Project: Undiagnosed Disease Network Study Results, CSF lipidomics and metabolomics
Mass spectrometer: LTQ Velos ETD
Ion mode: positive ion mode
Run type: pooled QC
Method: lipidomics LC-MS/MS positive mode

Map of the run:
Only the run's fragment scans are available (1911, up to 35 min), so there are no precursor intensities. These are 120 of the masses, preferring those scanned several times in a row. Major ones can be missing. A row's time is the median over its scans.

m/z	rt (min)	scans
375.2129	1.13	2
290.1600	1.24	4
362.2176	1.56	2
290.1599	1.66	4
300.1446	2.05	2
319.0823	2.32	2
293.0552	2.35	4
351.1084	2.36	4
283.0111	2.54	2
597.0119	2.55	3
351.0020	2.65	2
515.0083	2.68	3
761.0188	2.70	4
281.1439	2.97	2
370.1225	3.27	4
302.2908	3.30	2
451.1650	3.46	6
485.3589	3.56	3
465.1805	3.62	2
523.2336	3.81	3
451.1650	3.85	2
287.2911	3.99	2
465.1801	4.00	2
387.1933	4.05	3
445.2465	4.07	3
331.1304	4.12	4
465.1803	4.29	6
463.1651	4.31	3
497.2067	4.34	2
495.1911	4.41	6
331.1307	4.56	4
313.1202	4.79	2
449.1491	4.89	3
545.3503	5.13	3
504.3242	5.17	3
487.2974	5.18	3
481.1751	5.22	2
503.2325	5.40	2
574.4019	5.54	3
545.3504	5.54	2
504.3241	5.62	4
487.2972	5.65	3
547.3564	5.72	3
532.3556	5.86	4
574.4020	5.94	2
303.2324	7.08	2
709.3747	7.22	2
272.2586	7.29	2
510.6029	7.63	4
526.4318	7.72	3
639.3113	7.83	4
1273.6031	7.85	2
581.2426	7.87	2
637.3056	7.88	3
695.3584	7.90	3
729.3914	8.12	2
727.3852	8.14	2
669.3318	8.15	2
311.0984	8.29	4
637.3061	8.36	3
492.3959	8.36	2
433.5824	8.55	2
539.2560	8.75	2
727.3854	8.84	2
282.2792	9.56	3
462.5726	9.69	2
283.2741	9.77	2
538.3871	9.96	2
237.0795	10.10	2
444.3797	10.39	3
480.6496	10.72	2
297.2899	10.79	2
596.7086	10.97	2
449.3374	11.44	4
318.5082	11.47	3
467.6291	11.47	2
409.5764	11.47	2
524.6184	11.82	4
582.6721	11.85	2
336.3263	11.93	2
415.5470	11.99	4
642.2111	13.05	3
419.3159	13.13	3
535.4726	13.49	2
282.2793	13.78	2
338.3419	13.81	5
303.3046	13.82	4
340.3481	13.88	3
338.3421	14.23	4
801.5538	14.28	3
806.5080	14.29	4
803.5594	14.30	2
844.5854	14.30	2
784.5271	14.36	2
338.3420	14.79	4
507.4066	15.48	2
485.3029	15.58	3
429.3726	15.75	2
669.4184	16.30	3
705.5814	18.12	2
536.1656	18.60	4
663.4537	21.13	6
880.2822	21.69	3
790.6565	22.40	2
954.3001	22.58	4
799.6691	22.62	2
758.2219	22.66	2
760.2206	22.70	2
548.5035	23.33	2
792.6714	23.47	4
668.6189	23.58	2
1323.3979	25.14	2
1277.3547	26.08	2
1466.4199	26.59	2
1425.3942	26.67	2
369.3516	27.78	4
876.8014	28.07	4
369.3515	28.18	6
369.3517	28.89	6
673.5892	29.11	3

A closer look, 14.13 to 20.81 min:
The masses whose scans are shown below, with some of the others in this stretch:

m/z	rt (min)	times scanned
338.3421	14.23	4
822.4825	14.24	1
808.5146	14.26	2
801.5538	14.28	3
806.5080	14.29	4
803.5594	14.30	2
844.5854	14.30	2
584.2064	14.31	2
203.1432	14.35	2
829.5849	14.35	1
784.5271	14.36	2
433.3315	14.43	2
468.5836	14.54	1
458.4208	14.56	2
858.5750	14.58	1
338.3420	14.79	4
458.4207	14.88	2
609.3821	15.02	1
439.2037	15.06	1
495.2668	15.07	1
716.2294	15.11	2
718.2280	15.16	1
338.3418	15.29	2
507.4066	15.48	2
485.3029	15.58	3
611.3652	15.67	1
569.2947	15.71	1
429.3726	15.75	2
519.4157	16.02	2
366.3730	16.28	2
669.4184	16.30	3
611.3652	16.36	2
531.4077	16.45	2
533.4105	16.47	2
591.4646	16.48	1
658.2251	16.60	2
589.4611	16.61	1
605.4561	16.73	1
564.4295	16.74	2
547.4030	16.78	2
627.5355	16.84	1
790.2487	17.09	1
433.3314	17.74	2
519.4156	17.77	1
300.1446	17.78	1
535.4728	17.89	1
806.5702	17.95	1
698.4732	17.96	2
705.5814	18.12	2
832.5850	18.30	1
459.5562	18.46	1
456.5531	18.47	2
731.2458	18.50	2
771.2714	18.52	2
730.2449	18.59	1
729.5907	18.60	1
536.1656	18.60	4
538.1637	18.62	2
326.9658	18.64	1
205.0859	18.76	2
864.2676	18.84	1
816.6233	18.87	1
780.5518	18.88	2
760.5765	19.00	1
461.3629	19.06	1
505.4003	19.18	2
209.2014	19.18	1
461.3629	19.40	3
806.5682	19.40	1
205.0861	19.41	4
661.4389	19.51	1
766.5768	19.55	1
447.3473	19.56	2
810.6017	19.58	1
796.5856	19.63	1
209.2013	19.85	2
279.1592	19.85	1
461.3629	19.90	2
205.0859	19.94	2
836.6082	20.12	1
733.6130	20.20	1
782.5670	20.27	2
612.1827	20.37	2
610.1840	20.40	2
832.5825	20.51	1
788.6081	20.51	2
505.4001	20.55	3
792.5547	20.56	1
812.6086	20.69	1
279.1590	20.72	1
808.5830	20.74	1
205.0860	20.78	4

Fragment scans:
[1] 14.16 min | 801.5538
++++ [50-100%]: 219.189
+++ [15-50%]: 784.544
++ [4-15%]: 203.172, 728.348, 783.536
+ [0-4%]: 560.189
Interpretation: Best ion formula, uncertain: C48H73N4O6+. This scan alone may not settle the call. Some main peaks are unassigned, so the spectrum may be mixed.

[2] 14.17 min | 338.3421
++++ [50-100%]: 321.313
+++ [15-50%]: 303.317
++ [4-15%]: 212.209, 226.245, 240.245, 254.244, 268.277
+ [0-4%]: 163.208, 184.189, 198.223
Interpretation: Ion formula C22H44NO+; adduct and structure open. This scan alone may not settle the call.

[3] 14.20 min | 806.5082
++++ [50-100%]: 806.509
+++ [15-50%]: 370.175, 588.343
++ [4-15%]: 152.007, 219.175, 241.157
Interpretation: Tentatively CC(C)Cc1cc(Cn2c(=O)n(Cc3cc(CC(C)C)c(O)c(C(C)(C)C)c3)c(=O)n(Cc3cc(CC(C)C)c(O)c(C(C)(C)C)c3)c2=O)cc(C(C)(C)C)c1O or a related isomer (C48H69N3O6, [M+Na]+). (p = 0.51).
Peak assignments: 152.007 C3H3N3NaO3+; 219.175 C15H23O+; 241.157 C15H22NaO+; 370.175 C18H25N3NaO4+; 806.509 C48H69N3NaO6+ precursor

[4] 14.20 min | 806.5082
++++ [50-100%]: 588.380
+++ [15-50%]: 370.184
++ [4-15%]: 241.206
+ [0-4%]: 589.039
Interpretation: C48H69N3NaO6+; most likely C48H69N3O6 as [M+Na]+. No structure assigned. This scan alone may not settle the call. (p = 0.75)

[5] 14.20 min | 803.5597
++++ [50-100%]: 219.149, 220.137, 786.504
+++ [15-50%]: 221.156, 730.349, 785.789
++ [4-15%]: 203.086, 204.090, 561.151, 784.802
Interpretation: Best ion formula, uncertain: C48H73N4O6+. The selected precursor is its M+2 isotope peak.

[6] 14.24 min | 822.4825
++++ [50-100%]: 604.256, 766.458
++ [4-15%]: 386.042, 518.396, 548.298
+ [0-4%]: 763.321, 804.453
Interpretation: Comes out with scan 3, and the two masses fit one molecule, C48H69N3O6, as [M+Na]+ there and [M+K]+ here. The ion is then C48H69KN3O6+.

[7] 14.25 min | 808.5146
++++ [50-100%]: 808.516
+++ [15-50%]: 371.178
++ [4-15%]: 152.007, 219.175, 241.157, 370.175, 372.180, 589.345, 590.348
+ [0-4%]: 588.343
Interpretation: Best ion formula, uncertain: C48H69N3NaO6+. The selected precursor is its M+2 isotope peak. (p = 0.64)

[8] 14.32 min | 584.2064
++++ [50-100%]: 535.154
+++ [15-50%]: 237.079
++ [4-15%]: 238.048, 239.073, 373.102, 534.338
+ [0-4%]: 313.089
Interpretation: Tentative formulas, best first: C29H34N3O8S+ 0.19.

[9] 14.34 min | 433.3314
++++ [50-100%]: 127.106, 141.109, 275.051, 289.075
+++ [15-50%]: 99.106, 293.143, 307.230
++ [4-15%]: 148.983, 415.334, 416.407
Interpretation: Best ion formula, uncertain: C27H45O4+. This scan alone may not settle the call. Some main peaks are unassigned, so the spectrum may be mixed.

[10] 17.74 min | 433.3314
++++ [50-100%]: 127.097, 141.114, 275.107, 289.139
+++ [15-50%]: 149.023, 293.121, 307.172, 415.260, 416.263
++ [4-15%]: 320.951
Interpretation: Best ion formula, uncertain: C27H45O4+. This scan alone may not settle the call. Some main peaks are unassigned, so the spectrum may be mixed.

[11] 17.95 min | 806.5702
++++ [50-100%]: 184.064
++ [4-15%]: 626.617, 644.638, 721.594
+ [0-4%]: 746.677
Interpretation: Best ion formula, uncertain: C46H81NO8P+. (p = 0.68)

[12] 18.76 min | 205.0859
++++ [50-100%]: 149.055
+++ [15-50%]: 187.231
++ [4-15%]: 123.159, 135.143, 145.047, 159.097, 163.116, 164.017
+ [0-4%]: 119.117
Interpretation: Best ion formula, uncertain: C12H13O3+. This scan alone may not settle the call. Some main peaks are unassigned, so the spectrum may be mixed.

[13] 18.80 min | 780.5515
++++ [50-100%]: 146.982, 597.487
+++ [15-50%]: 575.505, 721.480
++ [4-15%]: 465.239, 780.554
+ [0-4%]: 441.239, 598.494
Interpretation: C42H80NNaO8P+; most likely C42H80NO8P as [M+Na]+. No structure assigned. (p = 0.83).
Peak assignments: 146.982 C2H5NaO4P+; 465.239 C23H39NaO6P+; 575.505 C37H67O4+; 721.480 C39H71NaO8P+ (loss of C3H9N); 780.554 C42H80NNaO8P+ precursor

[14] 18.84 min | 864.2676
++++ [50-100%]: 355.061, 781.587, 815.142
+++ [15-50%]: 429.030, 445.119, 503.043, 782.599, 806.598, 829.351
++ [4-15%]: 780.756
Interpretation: Reads as siloxane background ion. This scan alone may not settle the call. (p = 0.93)

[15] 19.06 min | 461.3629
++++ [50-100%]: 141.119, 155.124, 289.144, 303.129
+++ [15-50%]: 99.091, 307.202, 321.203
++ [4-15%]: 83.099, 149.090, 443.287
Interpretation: Ion formula C29H49O4+; adduct and structure open. This scan alone may not settle the call. Some main peaks are unassigned, so the spectrum may be mixed.

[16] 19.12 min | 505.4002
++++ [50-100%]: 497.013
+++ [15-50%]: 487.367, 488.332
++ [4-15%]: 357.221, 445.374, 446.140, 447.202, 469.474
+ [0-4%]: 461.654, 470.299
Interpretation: Best ion formula, uncertain: C30H53N2O4+. This scan alone may not settle the call. Some main peaks are unassigned, so the spectrum may be mixed.

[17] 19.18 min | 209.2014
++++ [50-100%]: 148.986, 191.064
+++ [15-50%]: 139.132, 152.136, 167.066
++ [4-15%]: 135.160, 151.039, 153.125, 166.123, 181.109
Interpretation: Ion formula C13H25N2+; adduct and structure open. This scan alone may not settle the call. Some main peaks are unassigned, so the spectrum may be mixed.

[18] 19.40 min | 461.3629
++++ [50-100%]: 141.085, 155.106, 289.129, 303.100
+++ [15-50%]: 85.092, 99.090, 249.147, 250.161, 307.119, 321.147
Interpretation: Ion formula C29H49O4+; adduct and structure open. This scan alone may not settle the call. Some main peaks are unassigned, so the spectrum may be mixed.

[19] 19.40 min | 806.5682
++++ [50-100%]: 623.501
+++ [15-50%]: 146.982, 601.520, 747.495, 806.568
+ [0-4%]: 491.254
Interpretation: Best ion formula, uncertain: C44H82NNaO8P+. This scan alone may not settle the call. (p = 0.73).
Peak assignments: 146.982 C2H5NaO4P+; 601.520 C39H69O4+; 747.495 C41H73NaO8P+ (loss of C3H9N); 806.568 C44H82NNaO8P+ precursor

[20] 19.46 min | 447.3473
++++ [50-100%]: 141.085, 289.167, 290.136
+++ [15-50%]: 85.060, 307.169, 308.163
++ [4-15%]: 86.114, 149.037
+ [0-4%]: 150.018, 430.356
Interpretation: Best ion formula, uncertain: C28H47O4+. This scan alone may not settle the call. Some main peaks are unassigned, so the spectrum may be mixed.

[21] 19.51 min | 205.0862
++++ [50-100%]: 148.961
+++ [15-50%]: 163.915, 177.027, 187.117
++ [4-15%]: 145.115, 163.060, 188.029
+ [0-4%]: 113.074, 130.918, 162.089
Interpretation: Best ion formula, uncertain: C12H13O3+. This scan alone may not settle the call. Some main peaks are unassigned, so the spectrum may be mixed.

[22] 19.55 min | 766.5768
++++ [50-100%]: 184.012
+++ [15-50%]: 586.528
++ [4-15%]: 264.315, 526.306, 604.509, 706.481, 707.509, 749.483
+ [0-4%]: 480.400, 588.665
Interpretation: Best ion formula, uncertain: C44H81NO7P+. This scan alone may not settle the call.

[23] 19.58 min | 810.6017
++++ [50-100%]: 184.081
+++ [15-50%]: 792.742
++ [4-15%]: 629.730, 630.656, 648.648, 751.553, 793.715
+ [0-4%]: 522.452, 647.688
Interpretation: Best ion formula, uncertain: C46H85NO8P+. This scan alone may not settle the call.

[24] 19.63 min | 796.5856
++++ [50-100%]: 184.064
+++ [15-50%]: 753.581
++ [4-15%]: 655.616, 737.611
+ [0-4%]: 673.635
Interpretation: Best ion formula, uncertain: C45H83NO8P+.

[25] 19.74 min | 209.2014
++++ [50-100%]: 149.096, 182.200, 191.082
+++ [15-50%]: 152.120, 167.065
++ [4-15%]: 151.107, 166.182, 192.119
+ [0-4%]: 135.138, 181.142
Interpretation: Ion formula C13H25N2+; adduct and structure open. This scan alone may not settle the call. Some main peaks are unassigned, so the spectrum may be mixed.

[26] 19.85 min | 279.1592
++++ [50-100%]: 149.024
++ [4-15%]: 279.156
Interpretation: C16H23O4+; most likely C16H22O4 as [M+H]+. No structure assigned. (p = 0.88).
Peak assignments: 149.024 C8H5O3+; 279.156 C16H23O4+ precursor

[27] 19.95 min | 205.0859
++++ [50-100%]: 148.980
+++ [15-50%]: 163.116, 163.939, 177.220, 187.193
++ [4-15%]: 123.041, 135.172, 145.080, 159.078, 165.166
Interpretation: Best ion formula, uncertain: C12H13O3+. This scan alone may not settle the call. Some main peaks are unassigned, so the spectrum may be mixed.

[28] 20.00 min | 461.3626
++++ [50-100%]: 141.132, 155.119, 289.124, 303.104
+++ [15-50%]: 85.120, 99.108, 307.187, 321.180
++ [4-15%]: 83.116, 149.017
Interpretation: Ion formula C29H49O4+; adduct and structure open. This scan alone may not settle the call. Some main peaks are unassigned, so the spectrum may be mixed.

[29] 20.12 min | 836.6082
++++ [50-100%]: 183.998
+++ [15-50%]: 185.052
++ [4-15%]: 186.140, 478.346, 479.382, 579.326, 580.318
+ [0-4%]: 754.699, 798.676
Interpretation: Best ion formula, uncertain: C44H86NO13+. This scan alone may not settle the call. Some main peaks are unassigned, so the spectrum may be mixed.

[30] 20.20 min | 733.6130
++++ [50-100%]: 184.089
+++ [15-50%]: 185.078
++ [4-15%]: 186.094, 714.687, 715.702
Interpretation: Best ion formula, uncertain: C42H86O7P+. This scan alone may not settle the call. (p = 0.76).
Peak assignments: 184.089 C13H12O+•

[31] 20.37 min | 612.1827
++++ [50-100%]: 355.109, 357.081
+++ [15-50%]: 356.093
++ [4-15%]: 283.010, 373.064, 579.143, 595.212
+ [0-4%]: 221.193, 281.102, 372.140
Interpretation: Reads as siloxane background ion. This scan alone may not settle the call. (p = 0.93)

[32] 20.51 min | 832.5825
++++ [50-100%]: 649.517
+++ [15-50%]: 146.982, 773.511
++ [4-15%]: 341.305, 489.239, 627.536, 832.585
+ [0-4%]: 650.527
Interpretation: Tentatively the lipid PC 38:4 (C46H84NO8P, [M+Na]+). (p = 0.50).
Peak assignments: 146.982 C2H5NaO4P+; 341.305 C21H41O3+; 489.239 C25H39NaO6P+; 627.536 C41H71O4+; 773.511 C43H75NaO8P+ (loss of C3H9N); 832.585 C46H84NNaO8P+ precursor

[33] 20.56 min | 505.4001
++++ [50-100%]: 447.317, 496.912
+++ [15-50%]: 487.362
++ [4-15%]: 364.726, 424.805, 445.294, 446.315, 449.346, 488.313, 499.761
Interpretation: Best ion formula, uncertain: C30H53N2O4+. This scan alone may not settle the call.

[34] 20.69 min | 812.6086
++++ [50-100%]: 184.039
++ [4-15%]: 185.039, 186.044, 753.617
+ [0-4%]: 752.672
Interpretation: Likely the lipid PC 38:4 (C46H84NO8P, [M+H]+). The selected precursor is its M+2 isotope peak. (p = 0.72)

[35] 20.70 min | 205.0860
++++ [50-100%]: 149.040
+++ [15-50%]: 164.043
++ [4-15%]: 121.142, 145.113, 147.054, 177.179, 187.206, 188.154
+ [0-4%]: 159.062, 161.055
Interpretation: Reads as siloxane background ion. This scan alone may not settle the call. (p = 0.93)

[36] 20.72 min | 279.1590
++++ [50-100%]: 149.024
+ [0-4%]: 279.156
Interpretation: C16H23O4+; most likely C16H22O4 as [M+H]+. No structure assigned. (p = 0.78).
Candidates for C16H22O4 [M+H]+, with the chance of each: Dibutyl phthalate, CCCCOC(=O)c1ccccc1C(=O)OCCCC: 0.30; Diisobutyl phthalate, CC(C)COC(=O)c1ccccc1C(=O)OCC(C)C: 0.07; Octyl hydrogen phthalate, CCCCCCCCOC(=O)c1ccccc1C(=O)O: 0.06; something else: 0.57
Peak assignments: 149.024 C8H5O3+

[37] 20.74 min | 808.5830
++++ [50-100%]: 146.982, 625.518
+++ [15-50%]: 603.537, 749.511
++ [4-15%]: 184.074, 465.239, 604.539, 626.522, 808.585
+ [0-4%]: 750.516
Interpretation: Ion formula C44H84NNaO8P+; adduct and structure open. (p = 0.95).
Peak assignments: 146.982 C2H5NaO4P+; 465.239 C23H39NaO6P+; 603.537 C39H71O4+; 749.511 C41H75NaO8P+ (loss of C3H9N); 808.585 C44H84NNaO8P+ precursor

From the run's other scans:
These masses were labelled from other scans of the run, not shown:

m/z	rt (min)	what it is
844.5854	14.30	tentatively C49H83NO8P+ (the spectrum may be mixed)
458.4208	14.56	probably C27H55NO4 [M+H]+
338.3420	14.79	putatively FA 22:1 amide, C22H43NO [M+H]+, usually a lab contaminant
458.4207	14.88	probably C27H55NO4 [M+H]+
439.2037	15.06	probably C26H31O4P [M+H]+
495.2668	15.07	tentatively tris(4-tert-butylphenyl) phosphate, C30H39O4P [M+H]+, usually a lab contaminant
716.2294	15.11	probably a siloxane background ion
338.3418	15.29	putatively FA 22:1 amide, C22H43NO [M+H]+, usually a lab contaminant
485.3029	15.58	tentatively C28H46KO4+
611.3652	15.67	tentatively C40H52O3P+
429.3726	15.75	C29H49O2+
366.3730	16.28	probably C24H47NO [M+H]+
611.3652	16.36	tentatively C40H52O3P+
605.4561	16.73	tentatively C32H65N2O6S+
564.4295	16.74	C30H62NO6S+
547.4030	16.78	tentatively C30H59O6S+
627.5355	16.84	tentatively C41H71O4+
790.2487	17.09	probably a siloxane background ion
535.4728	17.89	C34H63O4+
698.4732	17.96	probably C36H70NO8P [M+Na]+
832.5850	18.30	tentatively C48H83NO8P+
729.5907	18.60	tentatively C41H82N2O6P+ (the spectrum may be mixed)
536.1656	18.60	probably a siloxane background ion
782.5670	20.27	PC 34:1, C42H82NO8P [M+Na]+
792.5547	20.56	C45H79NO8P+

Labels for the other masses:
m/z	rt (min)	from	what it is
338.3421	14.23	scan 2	probably C22H44NO+
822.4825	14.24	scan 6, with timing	probably [M+K]+ of the molecule that gives 806.5080 (C48H69N3O6), usually a lab contaminant
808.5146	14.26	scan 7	perhaps an isotope peak of C48H69N3NaO6+
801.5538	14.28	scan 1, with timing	probably [M+NH4]+ of the molecule that gives 806.5080 (C48H69N3O6), usually a lab contaminant
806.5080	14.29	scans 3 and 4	tentatively CC(C)Cc1cc(Cn2c(=O)n(Cc3cc(CC(C)C)c(O)c(C(C)(C)C)c3)c(=O)n(Cc3cc(CC(C)C)c(O)c(C(C)(C)C)c3)c2=O)cc(C(C)(C)C)c1O or an isomer, C48H69N3O6 [M+Na]+, usually a lab contaminant
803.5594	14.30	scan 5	perhaps an isotope peak of C48H73N4O6+
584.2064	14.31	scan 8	no label
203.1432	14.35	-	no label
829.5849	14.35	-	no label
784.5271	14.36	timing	probably [M+H]+ of the molecule that gives 806.5080 (C48H69N3O6), usually a lab contaminant
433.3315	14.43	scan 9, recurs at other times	tentatively C27H45O4+ (the spectrum may be mixed) (perhaps background, or a peak's tail)
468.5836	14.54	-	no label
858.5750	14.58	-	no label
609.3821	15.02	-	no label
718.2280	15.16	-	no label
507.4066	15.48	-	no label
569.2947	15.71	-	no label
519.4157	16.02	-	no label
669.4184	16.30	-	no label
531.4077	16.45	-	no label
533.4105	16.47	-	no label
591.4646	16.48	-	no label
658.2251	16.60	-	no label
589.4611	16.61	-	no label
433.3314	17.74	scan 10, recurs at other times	tentatively C27H45O4+ (the spectrum may be mixed) (perhaps background, or a peak's tail)
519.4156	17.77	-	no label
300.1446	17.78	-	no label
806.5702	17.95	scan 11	tentatively C46H81NO8P+
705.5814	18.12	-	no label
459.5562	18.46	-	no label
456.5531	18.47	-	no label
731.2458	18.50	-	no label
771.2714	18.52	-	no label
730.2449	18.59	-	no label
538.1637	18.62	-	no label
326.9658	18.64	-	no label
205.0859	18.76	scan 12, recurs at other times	tentatively C12H13O3+ (the spectrum may be mixed) (perhaps background, or a peak's tail)
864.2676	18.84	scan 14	probably a siloxane background ion
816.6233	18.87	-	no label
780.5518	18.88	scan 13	probably C42H80NO8P [M+Na]+
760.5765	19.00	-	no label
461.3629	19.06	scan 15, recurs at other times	probably C29H49O4+ (the spectrum may be mixed) (perhaps background, or a peak's tail)
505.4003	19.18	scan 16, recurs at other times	tentatively C30H53N2O4+ (the spectrum may be mixed) (perhaps background, or a peak's tail)
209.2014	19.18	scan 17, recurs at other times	probably C13H25N2+ (the spectrum may be mixed) (perhaps background, or a peak's tail)
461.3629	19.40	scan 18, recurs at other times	probably C29H49O4+ (the spectrum may be mixed) (perhaps background, or a peak's tail)
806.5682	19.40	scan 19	tentatively C44H82NNaO8P+
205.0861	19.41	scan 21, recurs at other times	tentatively C12H13O3+ (the spectrum may be mixed) (perhaps background, or a peak's tail)
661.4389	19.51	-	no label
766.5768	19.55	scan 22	tentatively C44H81NO7P+
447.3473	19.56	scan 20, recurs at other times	tentatively C28H47O4+ (the spectrum may be mixed) (perhaps background, or a peak's tail)
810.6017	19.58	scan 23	tentatively C46H85NO8P+
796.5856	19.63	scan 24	tentatively C45H83NO8P+
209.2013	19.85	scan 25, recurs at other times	probably C13H25N2+ (the spectrum may be mixed) (perhaps background, or a peak's tail)
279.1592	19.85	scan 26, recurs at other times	probably C16H22O4 [M+H]+ (perhaps background, or a peak's tail)
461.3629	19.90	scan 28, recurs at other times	probably C29H49O4+ (the spectrum may be mixed) (perhaps background, or a peak's tail)
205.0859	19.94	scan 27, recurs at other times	tentatively C12H13O3+ (the spectrum may be mixed) (perhaps background, or a peak's tail)
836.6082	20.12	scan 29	tentatively C44H86NO13+ (the spectrum may be mixed)
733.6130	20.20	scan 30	tentatively C42H86O7P+
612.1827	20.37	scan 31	probably a siloxane background ion
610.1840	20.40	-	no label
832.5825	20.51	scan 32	tentatively PC 38:4, C46H84NO8P [M+Na]+
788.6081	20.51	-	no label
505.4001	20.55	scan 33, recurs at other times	tentatively C30H53N2O4+ (perhaps background, or a peak's tail)
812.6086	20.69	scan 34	perhaps an isotope peak of C46H85NO8P+
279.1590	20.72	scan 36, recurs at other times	probably C16H22O4 [M+H]+ (perhaps background, or a peak's tail)
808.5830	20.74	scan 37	C44H84NNaO8P+
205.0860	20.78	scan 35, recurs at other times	probably a siloxane background ion (perhaps background, or a peak's tail)

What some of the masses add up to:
- At 14.29 min, 4 masses probably come from one molecule, tentatively CC(C)Cc1cc(Cn2c(=O)n(Cc3cc(CC(C)C)c(O)c(C(C)(C)C)c3)c(=O)n(Cc3cc(CC(C)C)c(O)c(C(C)(C)C)c3)c2=O)cc(C(C)(C)C)c1O or an isomer (C48H69N3O6), usually a lab contaminant: 806.5080 [M+Na]+, 784.5271 [M+H]+, 801.5538 [M+NH4]+ and 822.4825 [M+K]+.